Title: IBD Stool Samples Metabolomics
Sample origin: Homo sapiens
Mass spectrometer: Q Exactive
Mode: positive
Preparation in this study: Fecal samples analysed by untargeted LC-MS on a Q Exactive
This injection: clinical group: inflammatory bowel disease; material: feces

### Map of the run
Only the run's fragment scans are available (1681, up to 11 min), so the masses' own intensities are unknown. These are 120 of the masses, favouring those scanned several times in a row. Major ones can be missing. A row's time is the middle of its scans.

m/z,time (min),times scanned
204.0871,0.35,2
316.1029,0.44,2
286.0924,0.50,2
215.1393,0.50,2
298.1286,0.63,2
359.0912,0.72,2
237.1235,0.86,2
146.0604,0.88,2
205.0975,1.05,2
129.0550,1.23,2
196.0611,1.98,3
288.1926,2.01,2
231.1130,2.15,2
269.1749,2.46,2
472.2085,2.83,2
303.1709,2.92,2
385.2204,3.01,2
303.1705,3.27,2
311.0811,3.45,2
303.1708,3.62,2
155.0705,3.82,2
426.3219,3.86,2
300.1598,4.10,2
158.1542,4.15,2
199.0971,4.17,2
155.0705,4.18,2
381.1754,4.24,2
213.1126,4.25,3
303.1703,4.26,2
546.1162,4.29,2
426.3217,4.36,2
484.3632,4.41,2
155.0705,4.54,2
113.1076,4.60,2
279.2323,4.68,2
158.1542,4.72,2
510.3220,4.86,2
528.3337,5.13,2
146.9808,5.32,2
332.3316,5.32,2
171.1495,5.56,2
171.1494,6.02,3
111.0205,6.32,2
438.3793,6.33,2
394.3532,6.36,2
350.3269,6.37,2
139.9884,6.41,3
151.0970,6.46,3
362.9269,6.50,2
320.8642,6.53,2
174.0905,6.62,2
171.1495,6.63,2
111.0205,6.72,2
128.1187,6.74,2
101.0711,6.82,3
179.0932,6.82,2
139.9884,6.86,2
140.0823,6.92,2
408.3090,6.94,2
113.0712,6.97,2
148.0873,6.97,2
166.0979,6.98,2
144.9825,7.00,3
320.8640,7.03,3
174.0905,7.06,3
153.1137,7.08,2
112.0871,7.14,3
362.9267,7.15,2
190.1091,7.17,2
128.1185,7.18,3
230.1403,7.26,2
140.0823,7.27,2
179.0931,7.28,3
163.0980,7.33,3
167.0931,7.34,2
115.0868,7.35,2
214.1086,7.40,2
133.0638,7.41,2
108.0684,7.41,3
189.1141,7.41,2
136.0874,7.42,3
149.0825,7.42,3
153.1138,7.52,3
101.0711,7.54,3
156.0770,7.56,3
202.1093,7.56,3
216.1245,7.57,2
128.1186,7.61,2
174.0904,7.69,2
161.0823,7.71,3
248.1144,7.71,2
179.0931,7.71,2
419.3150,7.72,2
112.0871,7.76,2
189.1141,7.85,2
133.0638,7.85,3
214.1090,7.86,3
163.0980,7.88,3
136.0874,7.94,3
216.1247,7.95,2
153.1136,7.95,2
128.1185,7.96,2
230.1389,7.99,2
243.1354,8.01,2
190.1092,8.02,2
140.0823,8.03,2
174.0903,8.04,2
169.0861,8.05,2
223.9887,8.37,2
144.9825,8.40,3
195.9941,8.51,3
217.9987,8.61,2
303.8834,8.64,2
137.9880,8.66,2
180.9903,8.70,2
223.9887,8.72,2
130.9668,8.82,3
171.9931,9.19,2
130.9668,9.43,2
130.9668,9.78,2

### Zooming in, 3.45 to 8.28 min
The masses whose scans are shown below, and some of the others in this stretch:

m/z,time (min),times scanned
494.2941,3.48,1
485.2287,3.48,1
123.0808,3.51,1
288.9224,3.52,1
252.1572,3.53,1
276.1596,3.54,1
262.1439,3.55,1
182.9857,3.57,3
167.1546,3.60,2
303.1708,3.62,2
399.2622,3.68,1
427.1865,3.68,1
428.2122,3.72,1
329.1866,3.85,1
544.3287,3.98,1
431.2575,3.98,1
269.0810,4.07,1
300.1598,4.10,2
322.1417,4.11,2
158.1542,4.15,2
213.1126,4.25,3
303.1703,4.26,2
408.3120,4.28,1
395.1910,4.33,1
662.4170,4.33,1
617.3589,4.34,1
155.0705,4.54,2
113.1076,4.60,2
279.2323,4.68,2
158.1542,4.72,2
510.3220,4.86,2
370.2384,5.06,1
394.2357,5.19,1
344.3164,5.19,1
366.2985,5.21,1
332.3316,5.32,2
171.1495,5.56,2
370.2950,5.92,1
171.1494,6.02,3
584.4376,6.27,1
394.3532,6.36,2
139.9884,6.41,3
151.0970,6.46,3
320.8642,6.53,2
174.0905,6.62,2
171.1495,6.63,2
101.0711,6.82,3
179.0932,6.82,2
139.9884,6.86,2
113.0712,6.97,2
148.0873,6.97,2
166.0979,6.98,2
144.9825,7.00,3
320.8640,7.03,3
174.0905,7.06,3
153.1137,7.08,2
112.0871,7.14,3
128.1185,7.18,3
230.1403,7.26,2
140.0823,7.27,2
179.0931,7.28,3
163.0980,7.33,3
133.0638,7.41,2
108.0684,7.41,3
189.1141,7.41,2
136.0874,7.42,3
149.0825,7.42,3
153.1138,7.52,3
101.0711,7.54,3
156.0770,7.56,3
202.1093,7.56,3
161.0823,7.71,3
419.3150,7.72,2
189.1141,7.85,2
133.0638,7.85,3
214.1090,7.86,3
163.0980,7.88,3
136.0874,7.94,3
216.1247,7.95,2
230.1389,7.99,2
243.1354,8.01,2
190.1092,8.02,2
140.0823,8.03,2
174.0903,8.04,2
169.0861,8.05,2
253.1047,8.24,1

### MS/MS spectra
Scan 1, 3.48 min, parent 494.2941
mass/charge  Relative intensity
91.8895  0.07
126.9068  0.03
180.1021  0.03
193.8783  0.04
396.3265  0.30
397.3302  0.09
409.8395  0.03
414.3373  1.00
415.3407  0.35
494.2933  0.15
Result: Likely formula C27H43NO5S ([M+H]+, ion C27H44NO5S+).
Peak assignments:
494.2933 = C27H44NO5S+ precursor
414.3373 = C27H44NO2+ (SO3 lost)
396.3265 = C27H42NO+ (H2O4S lost)

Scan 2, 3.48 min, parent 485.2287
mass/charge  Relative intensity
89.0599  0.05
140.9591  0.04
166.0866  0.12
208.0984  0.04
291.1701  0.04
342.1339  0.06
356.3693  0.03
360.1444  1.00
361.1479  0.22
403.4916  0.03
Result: Best ion formula, uncertain: C25H30N6NaO3+. This scan alone may not settle the call.
Peak assignments:
360.1444 = C18H19N5NaO2+ (C7H11NO lost)
342.1339 = C18H17N5NaO+ (C7H13NO2 lost)
166.0866 = C9H12NO2+

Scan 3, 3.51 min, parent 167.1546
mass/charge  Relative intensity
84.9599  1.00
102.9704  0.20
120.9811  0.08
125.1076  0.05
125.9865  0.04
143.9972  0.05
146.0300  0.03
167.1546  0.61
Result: Best ion formula, uncertain: C10H19N2+. The call may need more than this one scan. Some main peaks are unassigned, so the spectrum may be mixed.

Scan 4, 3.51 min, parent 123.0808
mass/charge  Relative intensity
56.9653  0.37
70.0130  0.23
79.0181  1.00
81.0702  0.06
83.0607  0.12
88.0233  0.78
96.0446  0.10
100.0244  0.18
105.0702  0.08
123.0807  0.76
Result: Likely formula C8H10O ([M+H]+, ion C8H11O+).

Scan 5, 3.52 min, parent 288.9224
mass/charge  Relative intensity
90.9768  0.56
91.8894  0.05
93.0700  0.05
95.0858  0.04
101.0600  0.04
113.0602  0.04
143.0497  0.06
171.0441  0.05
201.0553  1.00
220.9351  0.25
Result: Reads as inorganic or metal-containing ion. This scan alone may not settle the call.

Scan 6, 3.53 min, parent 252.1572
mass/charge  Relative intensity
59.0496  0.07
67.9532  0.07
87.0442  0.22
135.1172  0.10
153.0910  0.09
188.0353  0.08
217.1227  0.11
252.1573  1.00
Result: Best ion formula, uncertain: C12H23NNaO3+. This scan alone may not settle the call.
Peak assignments:
252.1573 = C12H23NNaO3+ precursor
153.0910 = C9H13O2+
135.1172 = C10H15+
87.0442 = C4H7O2+ (C8H16NNaO lost)
59.0496 = C3H7O+ (C9H16NNaO2 lost)
Ranked candidates for C12H23NO3 [M+Na]+:
Icaridin, CCC(C)OC(=O)N1CCCCC1CCO, p=22%
not listed, p=78%

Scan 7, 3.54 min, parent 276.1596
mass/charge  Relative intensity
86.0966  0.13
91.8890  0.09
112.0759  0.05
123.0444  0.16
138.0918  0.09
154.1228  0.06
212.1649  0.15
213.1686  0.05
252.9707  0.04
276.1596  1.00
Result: Likely formula C16H21NO3 ([M+H]+, ion C16H22NO3+).
Peak assignments:
276.1596 = C16H22NO3+ precursor
154.1228 = C9H16NO+ (C7H6O2 lost)
138.0918 = C8H12NO+ (C8H10O2 lost)
123.0444 = C7H7O2+ (C9H15NO lost)
112.0759 = C6H10NO+ (C10H12O2 lost)
86.0966 = C5H12N+ (C11H10O3 lost)
Ranked candidates for C16H21NO3 [M+H]+:
O=C(C=CCCc1ccc(O)c(O)c1)N1CCCCC1 (in silico), p=21%
not listed, p=79%

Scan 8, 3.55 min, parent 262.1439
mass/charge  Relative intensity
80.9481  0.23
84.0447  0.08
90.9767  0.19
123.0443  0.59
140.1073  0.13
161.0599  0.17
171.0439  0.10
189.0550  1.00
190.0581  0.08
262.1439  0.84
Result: Likely formula C15H19NO3 ([M+H]+, ion C15H20NO3+).
Peak assignments:
262.1439 = C15H20NO3+ precursor
189.0550 = C11H9O3+ (C4H11N lost)
161.0599 = C10H9O2+ (C5H11NO lost)
140.1073 = C8H14NO+ (C7H6O2 lost)
123.0443 = C7H7O2+ (C8H13NO lost)
84.0447 = C4H6NO+ (C11H14O2 lost)
Ranked candidates for C15H19NO3 [M+H]+:
CC(C)CNC(=O)C=CC=Cc1ccc(O)c(O)c1 (in silico), p=20%
not listed, p=80%

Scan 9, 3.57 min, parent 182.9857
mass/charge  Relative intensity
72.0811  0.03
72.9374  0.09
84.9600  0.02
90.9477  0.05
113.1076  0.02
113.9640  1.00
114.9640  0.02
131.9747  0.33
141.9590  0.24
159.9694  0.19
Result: Reads as inorganic or metal-containing ion.

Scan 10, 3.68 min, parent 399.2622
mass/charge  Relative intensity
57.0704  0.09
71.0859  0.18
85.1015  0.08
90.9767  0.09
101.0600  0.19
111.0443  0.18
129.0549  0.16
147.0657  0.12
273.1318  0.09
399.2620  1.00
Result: Likely formula C22H36N2O3 ([M+Na]+, ion C22H36N2NaO3+). Another ion of the same compound would help confirm this.
Peak assignments:
399.2620 = C22H36N2NaO3+ precursor
129.0549 = C6H9O3+
111.0443 = C6H7O2+
101.0600 = C5H9O2+
85.1015 = C6H13+
71.0859 = C5H11+
57.0704 = C4H9+

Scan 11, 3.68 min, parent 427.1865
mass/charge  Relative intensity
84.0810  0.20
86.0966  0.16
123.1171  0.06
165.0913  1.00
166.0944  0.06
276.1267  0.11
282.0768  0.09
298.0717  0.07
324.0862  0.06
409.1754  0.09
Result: Best ion formula, uncertain: C23H27N2O6+.
Peak assignments:
409.1754 = C23H25N2O5+ (H2O lost)
298.0717 = C16H12NO5+ (C7H15NO lost)
282.0768 = C16H12NO4+ (C7H15NO2 lost)
276.1267 = C18H16N2O+•
165.0913 = C10H13O2+
123.1171 = C9H15+
86.0966 = C5H12N+
84.0810 = C5H10N+
Ranked candidates for C23H26N2O6 [M+H]+:
COc1ccc(N2C(=O)CC(N(CCc3ccc(OC)c(OC)c3)C(C)=O)C2=O)cc1, p=10%
COC(=O)c1ccc(N2C(=O)CC(N(C)CCc3ccc(OC)c(OC)c3)C2=O)cc1, p=9%
not listed, p=81%

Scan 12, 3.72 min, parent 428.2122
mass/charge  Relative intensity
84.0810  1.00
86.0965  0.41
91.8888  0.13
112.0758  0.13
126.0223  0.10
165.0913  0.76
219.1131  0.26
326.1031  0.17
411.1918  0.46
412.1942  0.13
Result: Likely formula C21H33NO6S ([M+H]+, ion C21H34NO6S+). This scan alone may not settle the call.
Peak assignments:
165.0913 = C10H13O2+
126.0223 = C2H8NO3S+
112.0758 = C6H10NO+
86.0965 = C5H12N+
84.0810 = C5H10N+
Ranked candidates for C21H33NO6S [M+H]+:
Cc1c(C)c2c(c(C)c1O)CCC(C)(CCCC(C)C(=O)NCCS(=O)(=O)O)O2 (in silico), p=18%
not listed, p=82%

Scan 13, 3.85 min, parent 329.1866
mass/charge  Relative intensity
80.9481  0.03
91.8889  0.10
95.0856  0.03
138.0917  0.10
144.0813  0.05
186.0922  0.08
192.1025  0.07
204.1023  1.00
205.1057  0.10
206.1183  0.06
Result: Likely formula C19H24N2O3 ([M+H]+, ion C19H25N2O3+).
Peak assignments:
206.1183 = C12H16NO2+ (C7H9NO lost)
204.1023 = C12H14NO2+ (C7H11NO lost)
192.1025 = C11H14NO2+ (C8H11NO lost)
186.0922 = C12H12NO+ (C7H13NO2 lost)
144.0813 = C10H10N+ (C9H15NO3 lost)
138.0917 = C8H12NO+ (C11H13NO2 lost)
Ranked candidates for C19H24N2O3 [M+H]+:
CC(C)(C)c1cnc(CN2CCC(CC(=O)O)c3ccccc32)o1 (in silico), p=7%
CC(C)(C)c1coc(CN2CCC(CC(=O)O)c3ccccc32)n1 (in silico), p=6%
not listed, p=87%

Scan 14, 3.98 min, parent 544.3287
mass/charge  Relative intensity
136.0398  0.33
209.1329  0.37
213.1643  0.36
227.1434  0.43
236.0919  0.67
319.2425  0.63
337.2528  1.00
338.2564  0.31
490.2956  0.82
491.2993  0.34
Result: Likely formula C31H45NO7 ([M+H]+, ion C31H46NO7+).
Peak assignments:
490.2956 = C31H40NO4+ (3 H2O lost)
337.2528 = C24H33O+
319.2425 = C24H31+
236.0919 = C12H14NO4+
227.1434 = C16H19O+
213.1643 = C16H21+
209.1329 = C16H17+
136.0398 = C7H6NO2+
Ranked candidates for C31H45NO7 [M+H]+:
CC(CCC(=O)Nc1ccc(O)c(C(=O)O)c1)C1CCC2C3C(O)CC4CC(O)CCC4(C)C3CC(O)C12C (in silico), p=17%
not listed, p=83%

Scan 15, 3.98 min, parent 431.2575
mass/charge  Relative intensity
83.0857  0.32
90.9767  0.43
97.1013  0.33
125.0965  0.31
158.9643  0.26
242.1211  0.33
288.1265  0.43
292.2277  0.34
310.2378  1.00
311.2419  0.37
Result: Low-mass fragments fit 125.0965 C8H13O+, 97.1013 C7H13+, 83.0857 C6H11+.

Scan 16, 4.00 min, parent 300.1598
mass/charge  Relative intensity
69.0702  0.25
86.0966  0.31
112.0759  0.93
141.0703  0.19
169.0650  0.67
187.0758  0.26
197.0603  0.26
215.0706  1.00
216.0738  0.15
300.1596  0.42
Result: [M+H]+ of C18H21NO3; best candidate, uncertain: O=C(C=CC=CC=Cc1ccc(O)c(O)c1)N1CCCCC1.
Peak assignments:
300.1596 = C18H22NO3+ precursor
215.0706 = C13H11O3+ (C5H11N lost)
197.0603 = C13H9O2+ (C5H13NO lost)
187.0758 = C12H11O2+ (C6H11NO lost)
169.0650 = C12H9O+ (C6H13NO2 lost)
141.0703 = C11H9+ (C7H13NO3 lost)
112.0759 = C6H10NO+ (C12H12O2 lost)
86.0966 = C5H12N+
69.0702 = C5H9+
Ranked candidates for C18H21NO3 [M+H]+:
O=C(C=CC=CC=Cc1ccc(O)c(O)c1)N1CCCCC1, p=56%
not listed, p=44%

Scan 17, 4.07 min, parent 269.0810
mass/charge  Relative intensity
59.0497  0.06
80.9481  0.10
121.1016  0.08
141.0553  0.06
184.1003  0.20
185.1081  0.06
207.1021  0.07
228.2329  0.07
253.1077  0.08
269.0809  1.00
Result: Ion formula C16H13O4+; adduct and structure open. This scan alone may not settle the call.

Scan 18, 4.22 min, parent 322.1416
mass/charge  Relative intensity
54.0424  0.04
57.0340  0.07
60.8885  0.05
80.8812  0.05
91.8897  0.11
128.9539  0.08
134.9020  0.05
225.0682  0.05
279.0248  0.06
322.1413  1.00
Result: This mass peaks at the same time as that of scan 16, and together they fit one molecule, C18H21NO3, as [M+H]+ there and [M+Na]+ here. That would make the ion C18H21NNaO3+.

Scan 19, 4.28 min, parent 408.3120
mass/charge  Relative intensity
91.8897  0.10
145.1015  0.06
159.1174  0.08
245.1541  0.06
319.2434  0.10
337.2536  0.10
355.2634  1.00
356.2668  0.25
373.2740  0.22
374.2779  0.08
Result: Tentatively 7alpha-hydroxy-3-oxo-5beta-cholan-24-oate, CC(CCC(=O)O)C1CCC2C3C(O)CC4CC(=O)CCC4(C)C3CCC12C or a related isomer (C24H38O4, [M+NH4]+).
Peak assignments:
373.2740 = C24H37O3+ (H2O + NH3 lost)
355.2634 = C24H35O2+ (2 H2O + NH3 lost)
337.2536 = C24H33O+
319.2434 = C24H31+
159.1174 = C12H15+
145.1015 = C11H13+

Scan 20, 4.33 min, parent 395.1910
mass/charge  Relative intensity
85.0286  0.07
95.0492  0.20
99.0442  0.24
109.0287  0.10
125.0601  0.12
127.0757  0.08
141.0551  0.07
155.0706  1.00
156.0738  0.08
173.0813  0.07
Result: Likely formula C17H30O10 ([M+H]+, ion C17H31O10+).
Peak assignments:
173.0813 = C8H13O4+
155.0706 = C8H11O3+
141.0551 = C7H9O3+
127.0757 = C7H11O2+
125.0601 = C7H9O2+
109.0287 = C6H5O2+
99.0442 = C5H7O2+
95.0492 = C6H7O+
85.0286 = C4H5O2+
Ranked candidates for C17H30O10 [M+H]+:
COCC1OC(OC2C3COC(O3)C(OC)C2OC)C(OC)C(OC)C1O (in silico), p=10%
COCC1OC(OC2C3COC(O3)C(O)C2OC)C(OC)C(OC)C1OC (in silico), p=3%
COCC1OC(OC2C=C(OC)C(O)OC2CO)C(OC)C(OC)C1OC, p=3%
COCC1OC(OC2C3COC(O3)C(OC)C2OC)C(O)C(OC)C1OC (in silico), p=3%
not listed, p=81%

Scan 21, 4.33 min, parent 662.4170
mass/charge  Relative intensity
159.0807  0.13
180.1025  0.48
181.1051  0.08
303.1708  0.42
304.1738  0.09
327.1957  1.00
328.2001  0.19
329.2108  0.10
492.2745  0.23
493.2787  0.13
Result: Unknown.

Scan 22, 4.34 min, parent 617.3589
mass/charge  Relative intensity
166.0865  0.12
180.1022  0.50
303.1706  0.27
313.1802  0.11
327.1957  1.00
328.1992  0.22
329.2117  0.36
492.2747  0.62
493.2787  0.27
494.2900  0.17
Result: Ranked ion formulas (unconfirmed): C37H49N2O6+, score 0.34.

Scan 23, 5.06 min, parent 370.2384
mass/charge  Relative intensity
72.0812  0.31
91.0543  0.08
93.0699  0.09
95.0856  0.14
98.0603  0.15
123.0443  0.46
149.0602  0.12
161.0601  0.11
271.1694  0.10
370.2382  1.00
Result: Likely formula C23H31NO3 ([M+H]+, ion C23H32NO3+).
Peak assignments:
370.2382 = C23H32NO3+ precursor
271.1694 = C18H23O2+ (C5H9NO lost)
161.0601 = C10H9O2+
149.0602 = C9H9O2+
123.0443 = C7H7O2+
98.0603 = C5H8NO+
95.0856 = C7H11+
93.0699 = C7H9+
91.0543 = C7H7+
72.0812 = C4H10N+
Ranked candidates for C23H31NO3 [M+H]+:
O=C(C=CC=CCCCCCCC=Cc1ccc(O)c(O)c1)N1CCCC1 (in silico), p=13%
not listed, p=87%

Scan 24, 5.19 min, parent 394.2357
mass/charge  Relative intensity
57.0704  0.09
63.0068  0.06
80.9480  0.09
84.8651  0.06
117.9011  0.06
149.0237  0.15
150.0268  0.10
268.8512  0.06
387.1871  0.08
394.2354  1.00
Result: Ion formula C23H33NNaO3+; adduct and structure open. Another ion of the same compound would help confirm this.

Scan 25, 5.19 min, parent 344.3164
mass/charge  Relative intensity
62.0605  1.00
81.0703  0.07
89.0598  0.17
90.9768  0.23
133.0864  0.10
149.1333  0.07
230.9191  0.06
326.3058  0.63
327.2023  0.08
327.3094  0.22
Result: Tentatively 12-hydroxy-N-(2-hydroxyethyl)octadecanamide, CCCCCCC(O)CCCCCCCCCCC(=O)NCCO or a related isomer (C20H41NO3, [M+H]+).
Peak assignments:
326.3058 = C20H40NO2+ (H2O lost)
149.1333 = C11H17+
81.0703 = C6H9+
62.0605 = C2H8NO+

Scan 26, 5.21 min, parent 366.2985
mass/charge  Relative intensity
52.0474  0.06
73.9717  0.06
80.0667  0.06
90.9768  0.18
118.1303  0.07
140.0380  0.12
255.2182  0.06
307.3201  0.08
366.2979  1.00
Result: Appears at about the same time as scan 25, and together they fit one molecule, C20H41NO3, as [M+H]+ there and [M+Na]+ here. The ion is then C20H41NNaO3+.

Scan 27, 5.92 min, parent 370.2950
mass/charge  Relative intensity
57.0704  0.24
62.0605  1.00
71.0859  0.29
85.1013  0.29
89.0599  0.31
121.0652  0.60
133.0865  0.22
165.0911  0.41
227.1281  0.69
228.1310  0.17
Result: Best ion formula, uncertain: C21H40NO4+. This scan alone may not settle the call.
Peak assignments:
227.1281 = C12H19O4+ (C9H21N lost)
165.0911 = C10H13O2+
121.0652 = C8H9O+
85.1013 = C6H13+
71.0859 = C5H11+
57.0704 = C4H9+

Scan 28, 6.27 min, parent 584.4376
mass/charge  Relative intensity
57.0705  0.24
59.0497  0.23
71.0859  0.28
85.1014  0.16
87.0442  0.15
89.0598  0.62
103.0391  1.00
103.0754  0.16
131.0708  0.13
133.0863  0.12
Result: Tentatively CCCCCCCCCCCCCOCCOCCOCCOCCOCCOCCOCCOCC(=O)O or a related isomer (C29H58O10, [M+NH4]+).
Peak assignments:
133.0863 = C6H13O3+
131.0708 = C6H11O3+
103.0754 = C5H11O2+
103.0391 = C4H7O3+
89.0598 = C4H9O2+
87.0442 = C4H7O2+
85.1014 = C6H13+
71.0859 = C5H11+
59.0497 = C3H7O+
57.0705 = C4H9+
Ranked candidates for C29H58O10 [M+NH4]+:
CCCCCCCCCCCCCOCCOCCOCCOCCOCCOCCOCCOCC(=O)O, p=41%
CCCCCCCCCCCCOCCOCCOCCOCCOCCOCCOCCOCC(=O)OC, p=5%
CCCCCCCCCOCCOCCOCCOCCOCCOCCOCCOCC(=O)OC(C)(C)C (in silico), p=4%
not listed, p=50%

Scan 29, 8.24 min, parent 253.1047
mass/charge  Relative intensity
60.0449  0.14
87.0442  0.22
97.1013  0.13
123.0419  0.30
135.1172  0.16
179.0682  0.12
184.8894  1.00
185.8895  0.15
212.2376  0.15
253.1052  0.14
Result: Best ion formula, uncertain: C11H18NaO5+. The call may need more than this one scan.

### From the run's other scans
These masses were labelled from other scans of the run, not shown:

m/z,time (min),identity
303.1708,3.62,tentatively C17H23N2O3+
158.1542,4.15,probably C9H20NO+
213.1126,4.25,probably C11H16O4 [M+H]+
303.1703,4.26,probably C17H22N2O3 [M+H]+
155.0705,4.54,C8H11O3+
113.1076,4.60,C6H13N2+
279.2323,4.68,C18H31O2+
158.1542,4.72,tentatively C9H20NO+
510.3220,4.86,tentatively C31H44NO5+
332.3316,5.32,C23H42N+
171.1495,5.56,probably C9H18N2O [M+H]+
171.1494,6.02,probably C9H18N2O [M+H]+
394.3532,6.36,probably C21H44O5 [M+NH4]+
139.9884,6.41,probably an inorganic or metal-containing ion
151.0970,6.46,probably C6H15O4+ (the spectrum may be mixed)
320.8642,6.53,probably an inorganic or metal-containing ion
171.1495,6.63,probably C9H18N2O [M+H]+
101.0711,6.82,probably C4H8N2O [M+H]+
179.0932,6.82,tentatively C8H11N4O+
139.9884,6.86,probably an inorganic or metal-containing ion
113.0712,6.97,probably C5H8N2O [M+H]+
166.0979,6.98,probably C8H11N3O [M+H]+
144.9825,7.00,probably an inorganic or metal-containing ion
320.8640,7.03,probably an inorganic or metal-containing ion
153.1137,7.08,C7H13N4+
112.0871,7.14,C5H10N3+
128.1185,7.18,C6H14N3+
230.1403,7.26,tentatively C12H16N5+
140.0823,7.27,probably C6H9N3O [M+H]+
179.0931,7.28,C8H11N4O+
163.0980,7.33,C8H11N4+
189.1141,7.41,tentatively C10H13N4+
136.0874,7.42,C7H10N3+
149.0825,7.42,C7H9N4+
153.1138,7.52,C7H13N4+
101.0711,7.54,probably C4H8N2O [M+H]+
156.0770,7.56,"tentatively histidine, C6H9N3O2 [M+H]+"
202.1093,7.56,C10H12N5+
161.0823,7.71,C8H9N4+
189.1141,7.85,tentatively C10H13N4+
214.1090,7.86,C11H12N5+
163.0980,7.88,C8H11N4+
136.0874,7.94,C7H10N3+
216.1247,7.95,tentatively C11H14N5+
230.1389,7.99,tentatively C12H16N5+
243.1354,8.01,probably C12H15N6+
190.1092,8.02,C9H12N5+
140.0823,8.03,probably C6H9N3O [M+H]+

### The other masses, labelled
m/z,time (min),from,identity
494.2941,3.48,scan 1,probably C27H43NO5S [M+H]+
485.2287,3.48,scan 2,tentatively C25H30N6NaO3+
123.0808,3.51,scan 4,probably C8H10O [M+H]+
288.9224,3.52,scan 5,probably an inorganic or metal-containing ion
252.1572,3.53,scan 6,tentatively C12H23NNaO3+
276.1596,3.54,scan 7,probably C16H21NO3 [M+H]+
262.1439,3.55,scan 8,probably C15H19NO3 [M+H]+
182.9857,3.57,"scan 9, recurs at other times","probably an inorganic or metal-containing ion (perhaps background, or a peak's tail)"
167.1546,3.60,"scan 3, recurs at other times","tentatively C10H19N2+ (the spectrum may be mixed) (perhaps background, or a peak's tail)"
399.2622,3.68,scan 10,probably C22H36N2O3 [M+Na]+
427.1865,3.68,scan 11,tentatively C23H27N2O6+
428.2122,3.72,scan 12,probably C21H33NO6S [M+H]+
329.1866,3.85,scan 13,probably C19H24N2O3 [M+H]+
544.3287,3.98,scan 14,probably C31H45NO7 [M+H]+
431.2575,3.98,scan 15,unknown
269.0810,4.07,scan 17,probably C16H13O4+
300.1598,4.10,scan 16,"tentatively O=C(C=CC=CC=Cc1ccc(O)c(O)c1)N1CCCCC1, C18H21NO3 [M+H]+"
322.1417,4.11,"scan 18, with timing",probably [M+Na]+ of the molecule that gives 300.1598 (tentatively O=C(C=CC=CC=Cc1ccc(O)c(O)c1)N1CCCCC1)
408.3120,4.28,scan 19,"tentatively 7alpha-hydroxy-3-oxo-5beta-cholan-24-oate or an isomer, C24H38O4 [M+NH4]+"
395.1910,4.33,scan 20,probably C17H30O10 [M+H]+
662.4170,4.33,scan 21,unknown
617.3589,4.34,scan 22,unknown
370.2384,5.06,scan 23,probably C23H31NO3 [M+H]+
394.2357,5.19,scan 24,probably C23H33NNaO3+
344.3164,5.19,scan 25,"tentatively 12-hydroxy-N-(2-hydroxyethyl)octadecanamide or an isomer, C20H41NO3 [M+H]+"
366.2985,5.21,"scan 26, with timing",probably [M+Na]+ of the molecule that gives 344.3164 (tentatively 12-hydroxy-N-(2-hydroxyethyl)octadecanamide or an isomer)
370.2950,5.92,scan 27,tentatively C21H40NO4+
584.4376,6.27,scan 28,"tentatively CCCCCCCCCCCCCOCCOCCOCCOCCOCCOCCOCCOCC(=O)O or an isomer, C29H58O10 [M+NH4]+, usually a lab contaminant"
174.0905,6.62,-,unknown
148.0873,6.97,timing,probably [M+H-H2O]+ of the molecule that gives 166.0979 (C8H11N3O)
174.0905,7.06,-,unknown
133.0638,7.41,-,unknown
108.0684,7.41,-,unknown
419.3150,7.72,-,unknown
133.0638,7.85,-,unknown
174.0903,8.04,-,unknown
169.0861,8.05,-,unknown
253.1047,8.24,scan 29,tentatively C11H18NaO5+

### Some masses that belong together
- At 4.10 min, 2 masses probably come from one molecule, tentatively O=C(C=CC=CC=Cc1ccc(O)c(O)c1)N1CCCCC1 (C18H21NO3): 300.1598 [M+H]+ and 322.1417 [M+Na]+.
- At 5.19 min, 2 masses probably come from one molecule, tentatively 12-hydroxy-N-(2-hydroxyethyl)octadecanamide or an isomer (C20H41NO3): 344.3164 [M+H]+ and 366.2985 [M+Na]+.
- At 6.98 min, 2 masses probably come from one molecule, C8H11N3O: 166.0979 [M+H]+ and 148.0873 [M+H-H2O]+.